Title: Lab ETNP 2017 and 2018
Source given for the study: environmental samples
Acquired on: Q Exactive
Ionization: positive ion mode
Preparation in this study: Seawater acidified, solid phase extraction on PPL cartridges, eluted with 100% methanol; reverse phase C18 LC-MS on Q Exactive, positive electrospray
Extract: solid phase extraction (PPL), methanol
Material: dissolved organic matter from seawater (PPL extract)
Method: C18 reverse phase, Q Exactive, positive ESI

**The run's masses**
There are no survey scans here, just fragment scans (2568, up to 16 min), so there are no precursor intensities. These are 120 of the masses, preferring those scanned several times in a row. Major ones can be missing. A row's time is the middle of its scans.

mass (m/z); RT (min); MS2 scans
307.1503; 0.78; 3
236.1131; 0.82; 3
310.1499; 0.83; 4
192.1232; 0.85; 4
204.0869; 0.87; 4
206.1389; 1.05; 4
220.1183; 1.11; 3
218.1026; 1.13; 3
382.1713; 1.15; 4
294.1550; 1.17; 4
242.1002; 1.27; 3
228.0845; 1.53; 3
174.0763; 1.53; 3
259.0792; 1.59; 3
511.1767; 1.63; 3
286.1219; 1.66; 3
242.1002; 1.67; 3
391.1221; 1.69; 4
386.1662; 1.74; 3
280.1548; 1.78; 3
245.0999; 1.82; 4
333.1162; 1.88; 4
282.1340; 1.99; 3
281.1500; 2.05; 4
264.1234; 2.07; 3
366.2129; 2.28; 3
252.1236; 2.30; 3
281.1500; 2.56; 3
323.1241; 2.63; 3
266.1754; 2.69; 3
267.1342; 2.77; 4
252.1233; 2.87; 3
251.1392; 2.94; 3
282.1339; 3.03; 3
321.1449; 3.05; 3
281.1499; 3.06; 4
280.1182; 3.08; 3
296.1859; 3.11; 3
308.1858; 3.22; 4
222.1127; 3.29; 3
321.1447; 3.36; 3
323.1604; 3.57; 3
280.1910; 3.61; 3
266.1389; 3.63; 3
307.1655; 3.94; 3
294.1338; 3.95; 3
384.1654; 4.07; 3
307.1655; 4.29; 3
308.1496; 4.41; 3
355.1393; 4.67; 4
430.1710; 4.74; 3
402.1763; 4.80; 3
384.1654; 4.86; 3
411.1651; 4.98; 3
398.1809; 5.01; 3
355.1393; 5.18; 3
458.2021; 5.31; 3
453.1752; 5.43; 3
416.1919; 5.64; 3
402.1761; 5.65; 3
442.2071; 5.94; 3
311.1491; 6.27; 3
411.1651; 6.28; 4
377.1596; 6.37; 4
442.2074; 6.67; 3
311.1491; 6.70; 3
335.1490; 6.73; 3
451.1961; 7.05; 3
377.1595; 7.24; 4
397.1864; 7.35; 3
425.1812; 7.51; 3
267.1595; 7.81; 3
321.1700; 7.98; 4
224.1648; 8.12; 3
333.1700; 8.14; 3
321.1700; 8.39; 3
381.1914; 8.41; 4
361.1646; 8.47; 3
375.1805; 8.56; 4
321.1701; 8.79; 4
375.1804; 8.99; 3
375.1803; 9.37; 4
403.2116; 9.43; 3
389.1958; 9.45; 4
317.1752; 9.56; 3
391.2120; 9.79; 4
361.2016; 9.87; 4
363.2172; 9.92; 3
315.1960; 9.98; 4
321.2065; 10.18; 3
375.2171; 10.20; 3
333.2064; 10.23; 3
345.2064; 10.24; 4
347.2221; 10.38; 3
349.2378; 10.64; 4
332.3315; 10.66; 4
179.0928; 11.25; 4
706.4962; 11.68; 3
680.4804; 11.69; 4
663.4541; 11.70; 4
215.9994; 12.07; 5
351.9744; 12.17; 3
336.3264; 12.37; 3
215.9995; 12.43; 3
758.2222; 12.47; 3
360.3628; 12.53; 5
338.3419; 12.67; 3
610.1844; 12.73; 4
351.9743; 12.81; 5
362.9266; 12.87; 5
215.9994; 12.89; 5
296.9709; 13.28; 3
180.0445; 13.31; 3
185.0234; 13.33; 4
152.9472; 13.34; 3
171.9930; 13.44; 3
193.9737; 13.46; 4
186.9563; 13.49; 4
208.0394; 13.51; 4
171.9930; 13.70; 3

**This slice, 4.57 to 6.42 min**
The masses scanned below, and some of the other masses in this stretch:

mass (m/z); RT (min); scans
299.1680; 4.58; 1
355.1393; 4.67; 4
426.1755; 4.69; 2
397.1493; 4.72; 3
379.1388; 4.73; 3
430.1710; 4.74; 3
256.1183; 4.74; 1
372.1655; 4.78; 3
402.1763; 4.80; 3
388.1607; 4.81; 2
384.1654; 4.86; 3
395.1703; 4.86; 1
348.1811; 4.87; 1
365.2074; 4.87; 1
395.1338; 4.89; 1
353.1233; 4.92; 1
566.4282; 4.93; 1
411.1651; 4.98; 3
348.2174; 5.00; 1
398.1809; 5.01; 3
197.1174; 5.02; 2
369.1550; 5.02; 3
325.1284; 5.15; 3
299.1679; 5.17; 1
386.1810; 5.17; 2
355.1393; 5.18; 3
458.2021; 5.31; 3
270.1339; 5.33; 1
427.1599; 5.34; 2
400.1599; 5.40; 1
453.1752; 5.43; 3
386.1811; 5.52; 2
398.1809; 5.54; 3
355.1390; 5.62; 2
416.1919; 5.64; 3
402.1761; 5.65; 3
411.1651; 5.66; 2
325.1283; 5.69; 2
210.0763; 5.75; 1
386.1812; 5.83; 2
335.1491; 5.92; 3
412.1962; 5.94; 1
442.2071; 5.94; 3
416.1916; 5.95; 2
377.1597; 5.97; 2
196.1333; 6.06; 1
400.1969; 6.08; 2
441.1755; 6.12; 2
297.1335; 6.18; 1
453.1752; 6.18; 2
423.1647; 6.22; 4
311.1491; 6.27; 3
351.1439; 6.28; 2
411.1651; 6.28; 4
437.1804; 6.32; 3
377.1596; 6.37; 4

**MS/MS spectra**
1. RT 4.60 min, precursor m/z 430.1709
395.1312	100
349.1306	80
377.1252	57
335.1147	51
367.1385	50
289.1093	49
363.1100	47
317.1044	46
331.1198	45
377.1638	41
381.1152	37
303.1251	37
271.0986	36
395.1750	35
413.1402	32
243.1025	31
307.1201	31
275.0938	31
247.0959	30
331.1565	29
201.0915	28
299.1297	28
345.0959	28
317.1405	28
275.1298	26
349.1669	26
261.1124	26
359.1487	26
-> The ion is C19H28NO10+. A better scan would help confirm this.

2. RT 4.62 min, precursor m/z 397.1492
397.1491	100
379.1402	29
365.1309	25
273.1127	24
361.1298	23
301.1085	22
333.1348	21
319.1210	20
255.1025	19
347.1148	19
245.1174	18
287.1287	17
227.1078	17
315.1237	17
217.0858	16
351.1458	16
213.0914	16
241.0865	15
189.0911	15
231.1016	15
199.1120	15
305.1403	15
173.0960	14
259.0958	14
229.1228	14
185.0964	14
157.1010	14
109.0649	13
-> Likely formula C19H24O9 ([M+H]+, ion C19H25O9+). Confidence 0.92.
Peak assignments: 109.0649 = C7H9O+; 157.1010 = C12H13+; 173.0960 = C12H13O+; 185.0964 = C13H13O+; 189.0911 = C12H13O2+; 199.1120 = C14H15O+ (loss of C5H10O8); 213.0914 = C14H13O2+ (loss of C5H12O7); 217.0858 = C13H13O3+ (loss of C6H12O6); 227.1078 = C15H15O2+ (loss of C4H10O7); 229.1228 = C15H17O2+ (loss of C4H8O7); 231.1016 = C14H15O3+ (loss of C5H10O6); 245.1174 = C15H17O3+ (loss of C4H8O6); 255.1025 = C16H15O3+; 273.1127 = C16H17O4+ (loss of C3H8O5); 287.1287 = C17H19O4+ (loss of C2H6O5); 301.1085 = C17H17O5+; 315.1237 = C18H19O5+; 333.1348 = C18H21O6+ (loss of CH2O2 + H2O); 361.1298 = C19H21O7+ (loss of 2 H2O); 379.1402 = C19H23O8+ (loss of H2O); 397.1491 = C19H25O9+ precursor

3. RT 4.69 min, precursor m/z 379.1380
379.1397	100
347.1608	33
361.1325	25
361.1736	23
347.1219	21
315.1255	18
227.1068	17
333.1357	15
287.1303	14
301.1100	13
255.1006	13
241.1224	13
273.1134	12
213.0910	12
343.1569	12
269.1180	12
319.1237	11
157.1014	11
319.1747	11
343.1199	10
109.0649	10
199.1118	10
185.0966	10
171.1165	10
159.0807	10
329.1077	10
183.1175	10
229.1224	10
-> The ion is C19H23O8+. A better scan would help confirm this.

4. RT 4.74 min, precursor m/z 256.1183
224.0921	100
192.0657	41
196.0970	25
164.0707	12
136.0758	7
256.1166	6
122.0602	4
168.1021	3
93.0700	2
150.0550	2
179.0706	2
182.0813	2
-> Likely formula C12H17NO5 ([M+H]+, ion C12H18NO5+). Confidence 0.94.
Candidates for C12H17NO5 [M+H]+, with the chance of each: 0.08 COC(=O)CCC1(C)C=C(CC(=O)OC)NC1=O; 0.06 COC(=O)C=C1CNC(=O)C1(C)CCC(=O)OC; 0.04 COC(=O)CCC1C(=O)NC2(C)OC(=O)CC12C; 0.82 none of these
Peak assignments: 136.0758 = C8H10NO+ (loss of C4H8O4); 164.0707 = C9H10NO2+ (loss of C3H8O3); 192.0657 = C10H10NO3+; 196.0970 = C10H14NO3+ (loss of C2H4O2); 224.0921 = C11H14NO4+ (loss of CH4O); 256.1166 = C12H18NO5+ precursor

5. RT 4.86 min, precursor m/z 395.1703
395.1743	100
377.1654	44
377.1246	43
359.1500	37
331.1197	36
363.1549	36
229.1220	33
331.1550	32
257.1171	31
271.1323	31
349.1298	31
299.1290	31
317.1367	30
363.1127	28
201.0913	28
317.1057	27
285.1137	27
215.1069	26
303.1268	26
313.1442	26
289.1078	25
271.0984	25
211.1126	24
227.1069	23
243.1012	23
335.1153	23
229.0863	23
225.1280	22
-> Likely formula C20H26O8 ([M+H]+, ion C20H27O8+). Confidence 0.93.
Peak assignments: 201.0913 = C13H13O2+ (loss of C7H14O6); 211.1126 = C15H15O+ (loss of C5H12O7); 215.1069 = C14H15O2+ (loss of C6H12O6); 225.1280 = C16H17O+ (loss of C4H10O7); 227.1069 = C15H15O2+ (loss of C5H12O6); 229.0863 = C14H13O3+ (loss of C6H14O5); 229.1220 = C15H17O2+ (loss of C5H10O6); 243.1012 = C15H15O3+ (loss of C5H12O5); 257.1171 = C16H17O3+ (loss of C4H10O5); 271.1323 = C17H19O3+ (loss of C3H8O5); 289.1078 = C16H17O5+ (loss of C4H10O3); 299.1290 = C18H19O4+; 313.1442 = C19H21O4+; 331.1550 = C19H23O5+ (loss of CH2O2 + H2O); 349.1298 = C18H21O7+ (loss of C2H6O); 359.1500 = C20H23O6+ (loss of 2 H2O); 395.1743 = C20H27O8+ precursor

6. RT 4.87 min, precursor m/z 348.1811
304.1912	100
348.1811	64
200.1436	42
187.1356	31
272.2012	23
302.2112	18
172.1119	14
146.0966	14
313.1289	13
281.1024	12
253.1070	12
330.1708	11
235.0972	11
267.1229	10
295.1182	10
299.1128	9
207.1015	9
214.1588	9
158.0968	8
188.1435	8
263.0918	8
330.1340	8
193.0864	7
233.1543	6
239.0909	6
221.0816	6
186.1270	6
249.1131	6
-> Best ion formula, uncertain: C19H26NO5+. A better scan would help confirm this. Confidence 0.70.
Peak assignments: 146.0966 = C10H12N+; 158.0968 = C11H12N+ (loss of C8H14O5); 172.1119 = C12H14N+ (loss of C7H12O5); 187.1356 = C13H17N+•; 188.1435 = C13H18N+ (loss of C6H8O5); 193.0864 = C11H13O3+ (loss of C8H13NO2); 200.1436 = C14H18N+ (loss of C5H8O5); 207.1015 = C12H15O3+ (loss of C7H11NO2); 214.1588 = C15H20N+ (loss of C4H6O5); 221.0816 = C12H13O4+ (loss of C7H13NO); 233.1543 = C15H21O2+ (loss of C4H5NO3); 235.0972 = C13H15O4+ (loss of C6H11NO); 239.0909 = C12H15O5+ (loss of C7H11N); 249.1131 = C14H17O4+ (loss of C5H9NO); 253.1070 = C13H17O5+ (loss of C6H9N); 263.0918 = C14H15O5+ (loss of C5H11N); 267.1229 = C14H19O5+ (loss of C5H7N); 304.1912 = C18H26NO3+ (loss of CO2); 330.1708 = C19H24NO4+ (loss of H2O); 348.1811 = C19H26NO5+ precursor

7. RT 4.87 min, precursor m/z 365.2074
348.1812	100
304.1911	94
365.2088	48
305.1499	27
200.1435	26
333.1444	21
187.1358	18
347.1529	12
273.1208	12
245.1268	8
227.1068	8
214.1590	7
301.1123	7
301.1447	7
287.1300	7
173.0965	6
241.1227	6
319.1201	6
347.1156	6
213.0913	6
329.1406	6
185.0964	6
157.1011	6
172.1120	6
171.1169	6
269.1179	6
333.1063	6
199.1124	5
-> The ion is C19H29N2O5+. A better scan would help confirm this. Confidence 0.91.
Peak assignments: 157.1011 = C12H13+; 171.1169 = C13H15+ (loss of C6H14N2O5); 172.1120 = C12H14N+ (loss of C7H15NO5); 173.0965 = C12H13O+ (loss of C7H16N2O4); 185.0964 = C13H13O+ (loss of C6H16N2O4); 187.1358 = C13H17N+•; 199.1124 = C14H15O+ (loss of C5H14N2O4); 200.1435 = C14H18N+ (loss of C5H11NO5); 214.1590 = C15H20N+ (loss of C4H9NO5); 241.1227 = C16H17O2+; 269.1179 = C17H17O3+; 301.1447 = C18H21O4+; 304.1911 = C18H26NO3+ (loss of CH3NO2); 305.1499 = C16H21N2O4+ (loss of C3H8O); 348.1812 = C19H26NO5+ (loss of NH3); 365.2088 = C19H29N2O5+ precursor

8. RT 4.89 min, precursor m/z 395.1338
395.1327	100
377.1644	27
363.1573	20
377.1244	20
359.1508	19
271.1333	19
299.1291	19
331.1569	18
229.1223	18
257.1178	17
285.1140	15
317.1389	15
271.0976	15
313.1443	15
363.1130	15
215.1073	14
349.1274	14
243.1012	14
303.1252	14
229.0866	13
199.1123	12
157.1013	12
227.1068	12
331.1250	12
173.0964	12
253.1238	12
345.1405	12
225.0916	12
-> Best ion formula, uncertain: C19H23O9+. Confidence 0.78.
Peak assignments: 157.1013 = C12H13+; 173.0964 = C12H13O+; 199.1123 = C14H15O+ (loss of C5H8O8); 215.1073 = C14H15O2+ (loss of C5H8O7); 225.0916 = C15H13O2+ (loss of C4H10O7); 227.1068 = C15H15O2+ (loss of C4H8O7); 229.0866 = C14H13O3+ (loss of C5H10O6); 229.1223 = C15H17O2+ (loss of C4H6O7); 243.1012 = C15H15O3+ (loss of C4H8O6); 257.1178 = C16H17O3+ (loss of C3H6O6); 271.0976 = C16H15O4+ (loss of C3H8O5); 271.1333 = C17H19O3+ (loss of C2H4O6); 299.1291 = C18H19O4+ (loss of CH4O5); 317.1389 = C18H21O5+ (loss of CH2O4); 377.1244 = C19H21O8+ (loss of H2O); 395.1327 = C19H23O9+ precursor

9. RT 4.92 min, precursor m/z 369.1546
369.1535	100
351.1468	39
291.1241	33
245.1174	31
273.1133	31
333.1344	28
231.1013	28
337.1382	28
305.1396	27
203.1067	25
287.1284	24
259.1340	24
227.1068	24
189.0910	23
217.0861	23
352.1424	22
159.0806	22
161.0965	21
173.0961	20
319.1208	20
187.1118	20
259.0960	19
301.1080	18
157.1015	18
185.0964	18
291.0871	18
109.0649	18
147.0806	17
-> Likely formula C18H24O8 ([M+H]+, ion C18H25O8+). Confidence 0.86.
Peak assignments: 109.0649 = C7H9O+; 147.0806 = C10H11O+; 157.1015 = C12H13+; 159.0806 = C11H11O+; 161.0965 = C11H13O+; 173.0961 = C12H13O+ (loss of C6H12O7); 185.0964 = C13H13O+ (loss of C5H12O7); 187.1118 = C13H15O+ (loss of C5H10O7); 189.0910 = C12H13O2+ (loss of C6H12O6); 203.1067 = C13H15O2+ (loss of C5H10O6); 217.0861 = C13H13O3+ (loss of C5H12O5); 227.1068 = C15H15O2+; 231.1013 = C14H15O3+ (loss of C4H10O5); 245.1174 = C15H17O3+ (loss of C3H8O5); 259.0960 = C15H15O4+; 259.1340 = C16H19O3+ (loss of C2H6O5); 273.1133 = C16H17O4+; 287.1284 = C17H19O4+; 291.0871 = C15H15O6+; 291.1241 = C16H19O5+ (loss of C2H6O3); 301.1080 = C17H17O5+; 305.1396 = C17H21O5+ (loss of CH2O2 + H2O); 333.1344 = C18H21O6+ (loss of 2 H2O); 369.1535 = C18H25O8+ precursor

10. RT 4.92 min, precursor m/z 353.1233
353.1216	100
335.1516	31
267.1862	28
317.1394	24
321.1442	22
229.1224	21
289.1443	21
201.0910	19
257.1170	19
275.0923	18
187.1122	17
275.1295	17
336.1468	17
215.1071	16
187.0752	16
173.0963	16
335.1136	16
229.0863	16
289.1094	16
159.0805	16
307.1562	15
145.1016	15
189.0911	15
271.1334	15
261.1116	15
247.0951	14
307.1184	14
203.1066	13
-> The ion is C17H21O8+. A better scan would help confirm this. Confidence 0.95.
Peak assignments: 145.1016 = C11H13+; 159.0805 = C11H11O+ (loss of C6H10O7); 173.0963 = C12H13O+ (loss of C5H8O7); 187.0752 = C12H11O2+ (loss of C5H10O6); 187.1122 = C13H15O+ (loss of C4H6O7); 189.0911 = C12H13O2+ (loss of C5H8O6); 201.0910 = C13H13O2+ (loss of C4H8O6); 203.1066 = C13H15O2+ (loss of C4H6O6); 215.1071 = C14H15O2+ (loss of C3H6O6); 229.0863 = C14H13O3+ (loss of C3H8O5); 229.1224 = C15H17O2+ (loss of C2H4O6); 257.1170 = C16H17O3+ (loss of CH4O5); 261.1116 = C15H17O4+ (loss of C2H4O4); 275.0923 = C15H15O5+ (loss of C2H6O3); 307.1184 = C16H19O6+ (loss of CH2O2); 335.1136 = C17H19O7+ (loss of H2O); 353.1216 = C17H21O8+ precursor

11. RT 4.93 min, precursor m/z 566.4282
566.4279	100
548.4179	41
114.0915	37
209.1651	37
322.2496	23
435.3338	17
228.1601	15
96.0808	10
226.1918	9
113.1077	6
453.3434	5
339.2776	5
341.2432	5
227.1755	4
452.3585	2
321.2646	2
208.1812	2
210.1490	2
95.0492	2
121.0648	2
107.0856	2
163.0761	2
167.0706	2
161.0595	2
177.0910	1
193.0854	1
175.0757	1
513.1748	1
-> [M+H]+ of C30H55N5O5; best candidate, uncertain: O=C1CCCCCNC(=O)CCCCCNC(=O)CCCCCNC(=O)CCCCCNC(=O)CCCCCN1. Confidence 0.58.
Candidates for C30H55N5O5 [M+H]+, with the chance of each: 0.58 O=C1CCCCCNC(=O)CCCCCNC(=O)CCCCCNC(=O)CCCCCNC(=O)CCCCCN1; 0.42 none of these
Peak assignments: 95.0492 = C6H7O+; 96.0808 = C6H10N+; 107.0856 = C8H11+; 113.1077 = C6H13N2+; 114.0915 = C6H12NO+; 121.0648 = C8H9O+; 161.0595 = C10H9O2+; 163.0761 = C10H11O2+; 167.0706 = C9H11O3+; 208.1812 = C12H22N3+; 209.1651 = C12H21N2O+; 210.1490 = C12H20NO2+; 226.1918 = C12H24N3O+; 227.1755 = C12H23N2O2+; 228.1601 = C12H22NO3+; 322.2496 = C18H32N3O2+; 341.2432 = C18H33N2O4+; 435.3338 = C24H43N4O3+ (loss of C6H13NO2); 453.3434 = C24H45N4O4+ (loss of C6H11NO); 548.4179 = C30H54N5O4+ (loss of H2O); 566.4279 = C30H56N5O5+ precursor

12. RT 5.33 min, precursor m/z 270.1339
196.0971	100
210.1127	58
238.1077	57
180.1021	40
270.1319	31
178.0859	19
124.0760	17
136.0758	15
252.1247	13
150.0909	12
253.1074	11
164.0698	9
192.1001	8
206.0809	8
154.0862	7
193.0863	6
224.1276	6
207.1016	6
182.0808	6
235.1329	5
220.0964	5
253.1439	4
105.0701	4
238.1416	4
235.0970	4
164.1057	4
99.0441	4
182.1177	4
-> The ion is C13H20NO5+. Confidence 1.00.
Peak assignments: 105.0701 = C8H9+ (loss of C5H11NO5); 124.0760 = C7H10NO+ (loss of C6H10O4); 136.0758 = C8H10NO+ (loss of C5H10O4); 150.0909 = C9H12NO+ (loss of C4H8O4); 154.0862 = C8H12NO2+ (loss of C5H8O3); 178.0859 = C10H12NO2+ (loss of C3H8O3); 180.1021 = C10H14NO2+ (loss of C3H6O3); 182.0808 = C9H12NO3+ (loss of C4H8O2); 193.0863 = C11H13O3+ (loss of C2H7NO2); 196.0971 = C10H14NO3+ (loss of C3H6O2); 206.0809 = C11H12NO3+; 207.1016 = C12H15O3+ (loss of CH5NO2); 210.1127 = C11H16NO3+ (loss of C2H4O2); 220.0964 = C12H14NO3+; 224.1276 = C12H18NO3+ (loss of CH2O2); 238.1077 = C12H16NO4+ (loss of CH4O); 253.1074 = C13H17O5+ (loss of NH3); 270.1319 = C13H20NO5+ precursor

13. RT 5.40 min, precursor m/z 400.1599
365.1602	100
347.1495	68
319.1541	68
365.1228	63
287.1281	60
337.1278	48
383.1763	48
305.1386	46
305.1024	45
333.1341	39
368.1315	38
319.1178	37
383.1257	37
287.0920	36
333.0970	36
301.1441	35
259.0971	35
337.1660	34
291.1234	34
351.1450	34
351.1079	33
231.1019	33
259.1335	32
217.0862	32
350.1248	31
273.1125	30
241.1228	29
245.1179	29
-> The ion is C18H26NO9+. Confidence 1.00.
Peak assignments: 217.0862 = C13H13O3+ (loss of C5H13NO6); 231.1019 = C14H15O3+ (loss of C4H11NO6); 241.1228 = C16H17O2+; 245.1179 = C15H17O3+ (loss of C3H9NO6); 259.0971 = C15H15O4+; 259.1335 = C16H19O3+ (loss of C2H7NO6); 273.1125 = C16H17O4+; 287.0920 = C16H15O5+; 287.1281 = C17H19O4+; 291.1234 = C16H19O5+ (loss of C2H7NO4); 305.1024 = C16H17O6+; 305.1386 = C17H21O5+ (loss of CH5NO4); 319.1178 = C17H19O6+; 333.0970 = C17H17O7+; 337.1278 = C17H21O7+ (loss of CH5NO2); 350.1248 = C17H20NO7+; 351.1079 = C17H19O8+; 365.1228 = C18H21O8+ (loss of H2O + NH3)

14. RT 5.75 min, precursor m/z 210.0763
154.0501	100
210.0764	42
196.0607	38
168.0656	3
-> The ion is C10H12NO4+. Confidence 0.99.
Peak assignments: 154.0501 = C7H8NO3+ (loss of C3H4O); 196.0607 = C9H10NO4+ (loss of CH2); 210.0764 = C10H12NO4+ precursor

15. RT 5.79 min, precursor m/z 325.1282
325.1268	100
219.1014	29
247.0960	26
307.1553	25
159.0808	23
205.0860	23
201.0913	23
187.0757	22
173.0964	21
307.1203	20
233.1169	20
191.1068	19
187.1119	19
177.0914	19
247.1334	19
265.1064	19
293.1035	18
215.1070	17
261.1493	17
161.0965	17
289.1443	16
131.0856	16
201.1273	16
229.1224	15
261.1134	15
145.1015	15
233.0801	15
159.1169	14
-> Likely formula C16H20O7 ([M+H]+, ion C16H21O7+). Confidence 0.85.
Peak assignments: 131.0856 = C10H11+ (loss of C6H10O7); 145.1015 = C11H13+ (loss of C5H8O7); 159.0808 = C11H11O+ (loss of C5H10O6); 159.1169 = C12H15+ (loss of C4H6O7); 161.0965 = C11H13O+ (loss of C5H8O6); 173.0964 = C12H13O+ (loss of C4H8O6); 177.0914 = C11H13O2+ (loss of C5H8O5); 187.0757 = C12H11O2+ (loss of C4H10O5); 187.1119 = C13H15O+ (loss of C3H6O6); 191.1068 = C12H15O2+ (loss of C4H6O5); 201.0913 = C13H13O2+ (loss of C3H8O5); 201.1273 = C14H17O+ (loss of C2H4O6); 205.0860 = C12H13O3+ (loss of C4H8O4); 215.1070 = C14H15O2+ (loss of C2H6O5); 219.1014 = C13H15O3+ (loss of C3H6O4); 229.1224 = C15H17O2+ (loss of CH4O5); 233.1169 = C14H17O3+ (loss of C2H4O4); 247.0960 = C14H15O4+ (loss of C2H6O3); 247.1334 = C15H19O3+ (loss of CH2O4); 261.1134 = C15H17O4+ (loss of CH2O2 + H2O); 293.1035 = C15H17O6+ (loss of CH4O); 325.1268 = C16H21O7+ precursor

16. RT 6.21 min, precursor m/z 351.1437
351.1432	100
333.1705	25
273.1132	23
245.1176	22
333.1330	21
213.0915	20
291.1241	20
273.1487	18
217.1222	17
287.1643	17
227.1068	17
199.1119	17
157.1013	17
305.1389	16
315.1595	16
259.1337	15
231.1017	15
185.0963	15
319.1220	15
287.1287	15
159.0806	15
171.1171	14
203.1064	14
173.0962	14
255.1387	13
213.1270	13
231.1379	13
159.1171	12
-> Likely formula C18H22O7 ([M+H]+, ion C18H23O7+). Confidence 0.89.
Peak assignments: 157.1013 = C12H13+ (loss of C6H10O7); 159.0806 = C11H11O+ (loss of C7H12O6); 159.1171 = C12H15+ (loss of C6H8O7); 171.1171 = C13H15+ (loss of C5H8O7); 173.0962 = C12H13O+ (loss of C6H10O6); 185.0963 = C13H13O+ (loss of C5H10O6); 199.1119 = C14H15O+ (loss of C4H8O6); 203.1064 = C13H15O2+ (loss of C5H8O5); 213.0915 = C14H13O2+ (loss of C4H10O5); 213.1270 = C15H17O+ (loss of C3H6O6); 217.1222 = C14H17O2+ (loss of C4H6O5); 227.1068 = C15H15O2+ (loss of C3H8O5); 231.1017 = C14H15O3+ (loss of C4H8O4); 231.1379 = C15H19O2+ (loss of C3H4O5); 245.1176 = C15H17O3+ (loss of C3H6O4); 255.1387 = C17H19O2+ (loss of CH4O5); 259.1337 = C16H19O3+ (loss of C2H4O4); 273.1132 = C16H17O4+ (loss of C2H6O3); 273.1487 = C17H21O3+ (loss of CH2O4); 287.1287 = C17H19O4+ (loss of CH2O2 + H2O); 291.1241 = C16H19O5+ (loss of C2H4O2); 305.1389 = C17H21O5+ (loss of CH2O2); 333.1330 = C18H21O6+ (loss of H2O); 351.1432 = C18H23O7+ precursor

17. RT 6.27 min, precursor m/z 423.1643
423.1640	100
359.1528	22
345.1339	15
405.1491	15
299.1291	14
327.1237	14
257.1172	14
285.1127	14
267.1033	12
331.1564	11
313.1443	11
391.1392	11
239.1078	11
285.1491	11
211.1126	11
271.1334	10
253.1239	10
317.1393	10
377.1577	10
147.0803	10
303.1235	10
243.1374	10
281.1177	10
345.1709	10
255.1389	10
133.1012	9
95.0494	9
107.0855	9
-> Likely formula C21H26O9 ([M+H]+, ion C21H27O9+). Confidence 0.84. Likely class: Prenol lipids.
Peak assignments: 95.0494 = C6H7O+; 107.0855 = C8H11+; 133.1012 = C10H13+; 147.0803 = C10H11O+; 211.1126 = C15H15O+; 239.1078 = C16H15O2+ (loss of C5H12O7); 255.1389 = C17H19O2+ (loss of C4H8O7); 257.1172 = C16H17O3+ (loss of C5H10O6); 271.1334 = C17H19O3+ (loss of C4H8O6); 281.1177 = C18H17O3+; 285.1127 = C17H17O4+ (loss of C4H10O5); 285.1491 = C18H21O3+ (loss of C3H6O6); 299.1291 = C18H19O4+ (loss of C3H8O5); 303.1235 = C17H19O5+ (loss of C4H8O4); 313.1443 = C19H21O4+ (loss of C2H6O5); 317.1393 = C18H21O5+ (loss of C3H6O4); 327.1237 = C19H19O5+; 345.1339 = C19H21O6+ (loss of C2H6O3); 345.1709 = C20H25O5+ (loss of CH2O4); 391.1392 = C20H23O8+ (loss of CH4O); 423.1640 = C21H27O9+ precursor

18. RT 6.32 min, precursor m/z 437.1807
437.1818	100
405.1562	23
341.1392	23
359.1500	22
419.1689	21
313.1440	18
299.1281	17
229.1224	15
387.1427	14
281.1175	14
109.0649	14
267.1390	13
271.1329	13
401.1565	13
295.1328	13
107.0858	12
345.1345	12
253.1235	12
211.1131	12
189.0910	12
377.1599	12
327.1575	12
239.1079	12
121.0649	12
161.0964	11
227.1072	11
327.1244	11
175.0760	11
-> Likely formula C22H28O9 ([M+H]+, ion C22H29O9+). Confidence 0.86.
Peak assignments: 107.0858 = C8H11+; 109.0649 = C7H9O+; 121.0649 = C8H9O+; 161.0964 = C11H13O+; 175.0760 = C11H11O2+; 189.0910 = C12H13O2+; 211.1131 = C15H15O+; 227.1072 = C15H15O2+; 229.1224 = C15H17O2+; 239.1079 = C16H15O2+ (loss of C6H14O7); 253.1235 = C17H17O2+ (loss of C5H12O7); 267.1390 = C18H19O2+ (loss of C4H10O7); 271.1329 = C17H19O3+ (loss of C5H10O6); 295.1328 = C19H19O3+; 299.1281 = C18H19O4+ (loss of C4H10O5); 313.1440 = C19H21O4+ (loss of C3H8O5); 327.1244 = C19H19O5+; 341.1392 = C20H21O5+; 345.1345 = C19H21O6+ (loss of C3H8O3); 359.1500 = C20H23O6+ (loss of C2H6O3); 377.1599 = C20H25O7+ (loss of C2H4O2); 405.1562 = C21H25O8+ (loss of CH4O); 437.1818 = C22H29O9+ precursor

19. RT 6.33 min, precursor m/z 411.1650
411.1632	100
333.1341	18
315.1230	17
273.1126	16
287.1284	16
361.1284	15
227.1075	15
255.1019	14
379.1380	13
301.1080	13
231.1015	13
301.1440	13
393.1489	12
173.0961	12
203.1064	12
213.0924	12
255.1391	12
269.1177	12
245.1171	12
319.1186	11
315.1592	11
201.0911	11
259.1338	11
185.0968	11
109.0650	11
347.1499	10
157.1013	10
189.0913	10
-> Likely formula C20H26O9 ([M+H]+, ion C20H27O9+). Confidence 0.94.
Peak assignments: 109.0650 = C7H9O+; 157.1013 = C12H13+; 173.0961 = C12H13O+; 185.0968 = C13H13O+; 189.0913 = C12H13O2+; 201.0911 = C13H13O2+; 203.1064 = C13H15O2+; 227.1075 = C15H15O2+ (loss of C5H12O7); 231.1015 = C14H15O3+ (loss of C6H12O6); 245.1171 = C15H17O3+ (loss of C5H10O6); 255.1391 = C17H19O2+ (loss of C3H8O7); 259.1338 = C16H19O3+ (loss of C4H8O6); 269.1177 = C17H17O3+; 273.1126 = C16H17O4+ (loss of C4H10O5); 287.1284 = C17H19O4+ (loss of C3H8O5); 301.1080 = C17H17O5+; 301.1440 = C18H21O4+ (loss of C2H6O5); 315.1230 = C18H19O5+; 315.1592 = C19H23O4+ (loss of CH4O5); 319.1186 = C17H19O6+ (loss of C3H8O3); 333.1341 = C18H21O6+ (loss of C2H6O3); 347.1499 = C19H23O6+ (loss of CH2O2 + H2O); 361.1284 = C19H21O7+; 379.1380 = C19H23O8+ (loss of CH4O); 411.1632 = C20H27O9+ precursor

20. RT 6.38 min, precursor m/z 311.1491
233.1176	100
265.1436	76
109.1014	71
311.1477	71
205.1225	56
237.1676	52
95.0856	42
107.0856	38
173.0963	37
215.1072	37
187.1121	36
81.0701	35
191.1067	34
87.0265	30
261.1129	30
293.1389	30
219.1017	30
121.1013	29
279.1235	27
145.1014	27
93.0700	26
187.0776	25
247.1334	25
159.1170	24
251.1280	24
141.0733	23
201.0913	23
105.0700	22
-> Likely formula C16H22O6 ([M+H]+, ion C16H23O6+). Confidence 0.94.
Peak assignments: 81.0701 = C6H9+; 93.0700 = C7H9+; 95.0856 = C7H11+; 105.0700 = C8H9+; 107.0856 = C8H11+; 109.1014 = C8H13+; 121.1013 = C9H13+ (loss of C7H10O6); 145.1014 = C11H13+ (loss of C5H10O6); 159.1170 = C12H15+ (loss of C4H8O6); 173.0963 = C12H13O+ (loss of C4H10O5); 187.1121 = C13H15O+ (loss of C3H8O5); 191.1067 = C12H15O2+ (loss of C4H8O4); 201.0913 = C13H13O2+; 205.1225 = C13H17O2+ (loss of C3H6O4); 215.1072 = C14H15O2+; 219.1017 = C13H15O3+ (loss of C3H8O3); 233.1176 = C14H17O3+ (loss of C2H6O3); 247.1334 = C15H19O3+ (loss of CH2O2 + H2O); 251.1280 = C14H19O4+ (loss of C2H4O2); 261.1129 = C15H17O4+; 265.1436 = C15H21O4+ (loss of CH2O2); 279.1235 = C15H19O5+ (loss of CH4O); 293.1389 = C16H21O5+ (loss of H2O); 311.1477 = C16H23O6+ precursor

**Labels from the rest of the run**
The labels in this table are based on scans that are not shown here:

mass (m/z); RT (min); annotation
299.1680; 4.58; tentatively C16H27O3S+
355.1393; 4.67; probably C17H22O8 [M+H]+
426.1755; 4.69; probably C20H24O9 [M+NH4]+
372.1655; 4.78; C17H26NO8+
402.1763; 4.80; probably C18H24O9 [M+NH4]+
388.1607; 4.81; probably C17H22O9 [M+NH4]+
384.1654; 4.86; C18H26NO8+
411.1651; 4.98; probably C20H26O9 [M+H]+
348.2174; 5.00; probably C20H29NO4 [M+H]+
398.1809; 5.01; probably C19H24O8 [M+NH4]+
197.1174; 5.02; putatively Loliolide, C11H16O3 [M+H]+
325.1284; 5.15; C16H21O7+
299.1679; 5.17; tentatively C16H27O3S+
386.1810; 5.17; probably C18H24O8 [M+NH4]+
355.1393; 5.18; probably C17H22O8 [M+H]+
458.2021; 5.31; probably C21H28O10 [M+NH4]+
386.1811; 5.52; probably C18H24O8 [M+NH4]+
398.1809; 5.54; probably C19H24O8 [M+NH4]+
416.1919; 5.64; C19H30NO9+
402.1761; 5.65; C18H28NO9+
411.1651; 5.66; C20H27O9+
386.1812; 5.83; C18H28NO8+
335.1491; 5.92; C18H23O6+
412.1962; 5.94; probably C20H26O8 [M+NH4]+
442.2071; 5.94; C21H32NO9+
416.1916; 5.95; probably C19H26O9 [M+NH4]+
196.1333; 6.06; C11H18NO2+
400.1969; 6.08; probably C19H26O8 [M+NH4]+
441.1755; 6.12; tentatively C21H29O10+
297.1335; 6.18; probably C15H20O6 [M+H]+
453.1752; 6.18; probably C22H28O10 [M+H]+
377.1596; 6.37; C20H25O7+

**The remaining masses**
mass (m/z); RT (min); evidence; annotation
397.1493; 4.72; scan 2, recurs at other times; probably C19H24O9 [M+H]+ (perhaps background, or a peak's tail)
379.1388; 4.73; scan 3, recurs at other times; probably C19H23O8+ (perhaps background, or a peak's tail)
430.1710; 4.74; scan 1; probably C19H28NO10+
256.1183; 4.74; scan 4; probably C12H17NO5 [M+H]+
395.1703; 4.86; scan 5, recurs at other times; probably C20H26O8 [M+H]+ (perhaps background, or a peak's tail)
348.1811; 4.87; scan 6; tentatively C19H26NO5+
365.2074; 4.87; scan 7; probably C19H29N2O5+
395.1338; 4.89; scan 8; tentatively C19H23O9+
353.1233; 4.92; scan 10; probably C17H21O8+
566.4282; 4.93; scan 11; tentatively O=C1CCCCCNC(=O)CCCCCNC(=O)CCCCCNC(=O)CCCCCNC(=O)CCCCCN1, C30H55N5O5 [M+H]+, usually a lab contaminant
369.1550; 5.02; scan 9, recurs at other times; probably C18H24O8 [M+H]+ (perhaps background, or a peak's tail)
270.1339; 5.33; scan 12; C13H20NO5+
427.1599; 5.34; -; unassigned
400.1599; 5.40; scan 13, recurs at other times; C18H26NO9+ (perhaps background, or a peak's tail)
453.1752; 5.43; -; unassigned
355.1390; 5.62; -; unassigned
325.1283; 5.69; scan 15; probably C16H20O7 [M+H]+
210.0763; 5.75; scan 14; C10H12NO4+
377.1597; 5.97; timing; probably [M+H-H2O]+ of the molecule that gives 412.1962 (C20H26O8)
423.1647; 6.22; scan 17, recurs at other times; probably C21H26O9 [M+H]+ (perhaps background, or a peak's tail)
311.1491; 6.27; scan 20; probably C16H22O6 [M+H]+
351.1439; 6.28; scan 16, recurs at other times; probably C18H22O7 [M+H]+ (perhaps background, or a peak's tail)
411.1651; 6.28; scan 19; probably C20H26O9 [M+H]+
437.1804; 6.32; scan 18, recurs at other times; probably C22H28O9 [M+H]+ (perhaps background, or a peak's tail)

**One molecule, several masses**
- At 5.94 min, 2 masses probably come from one molecule, C20H26O8: 412.1962 [M+NH4]+ and 377.1597 [M+H-H2O]+.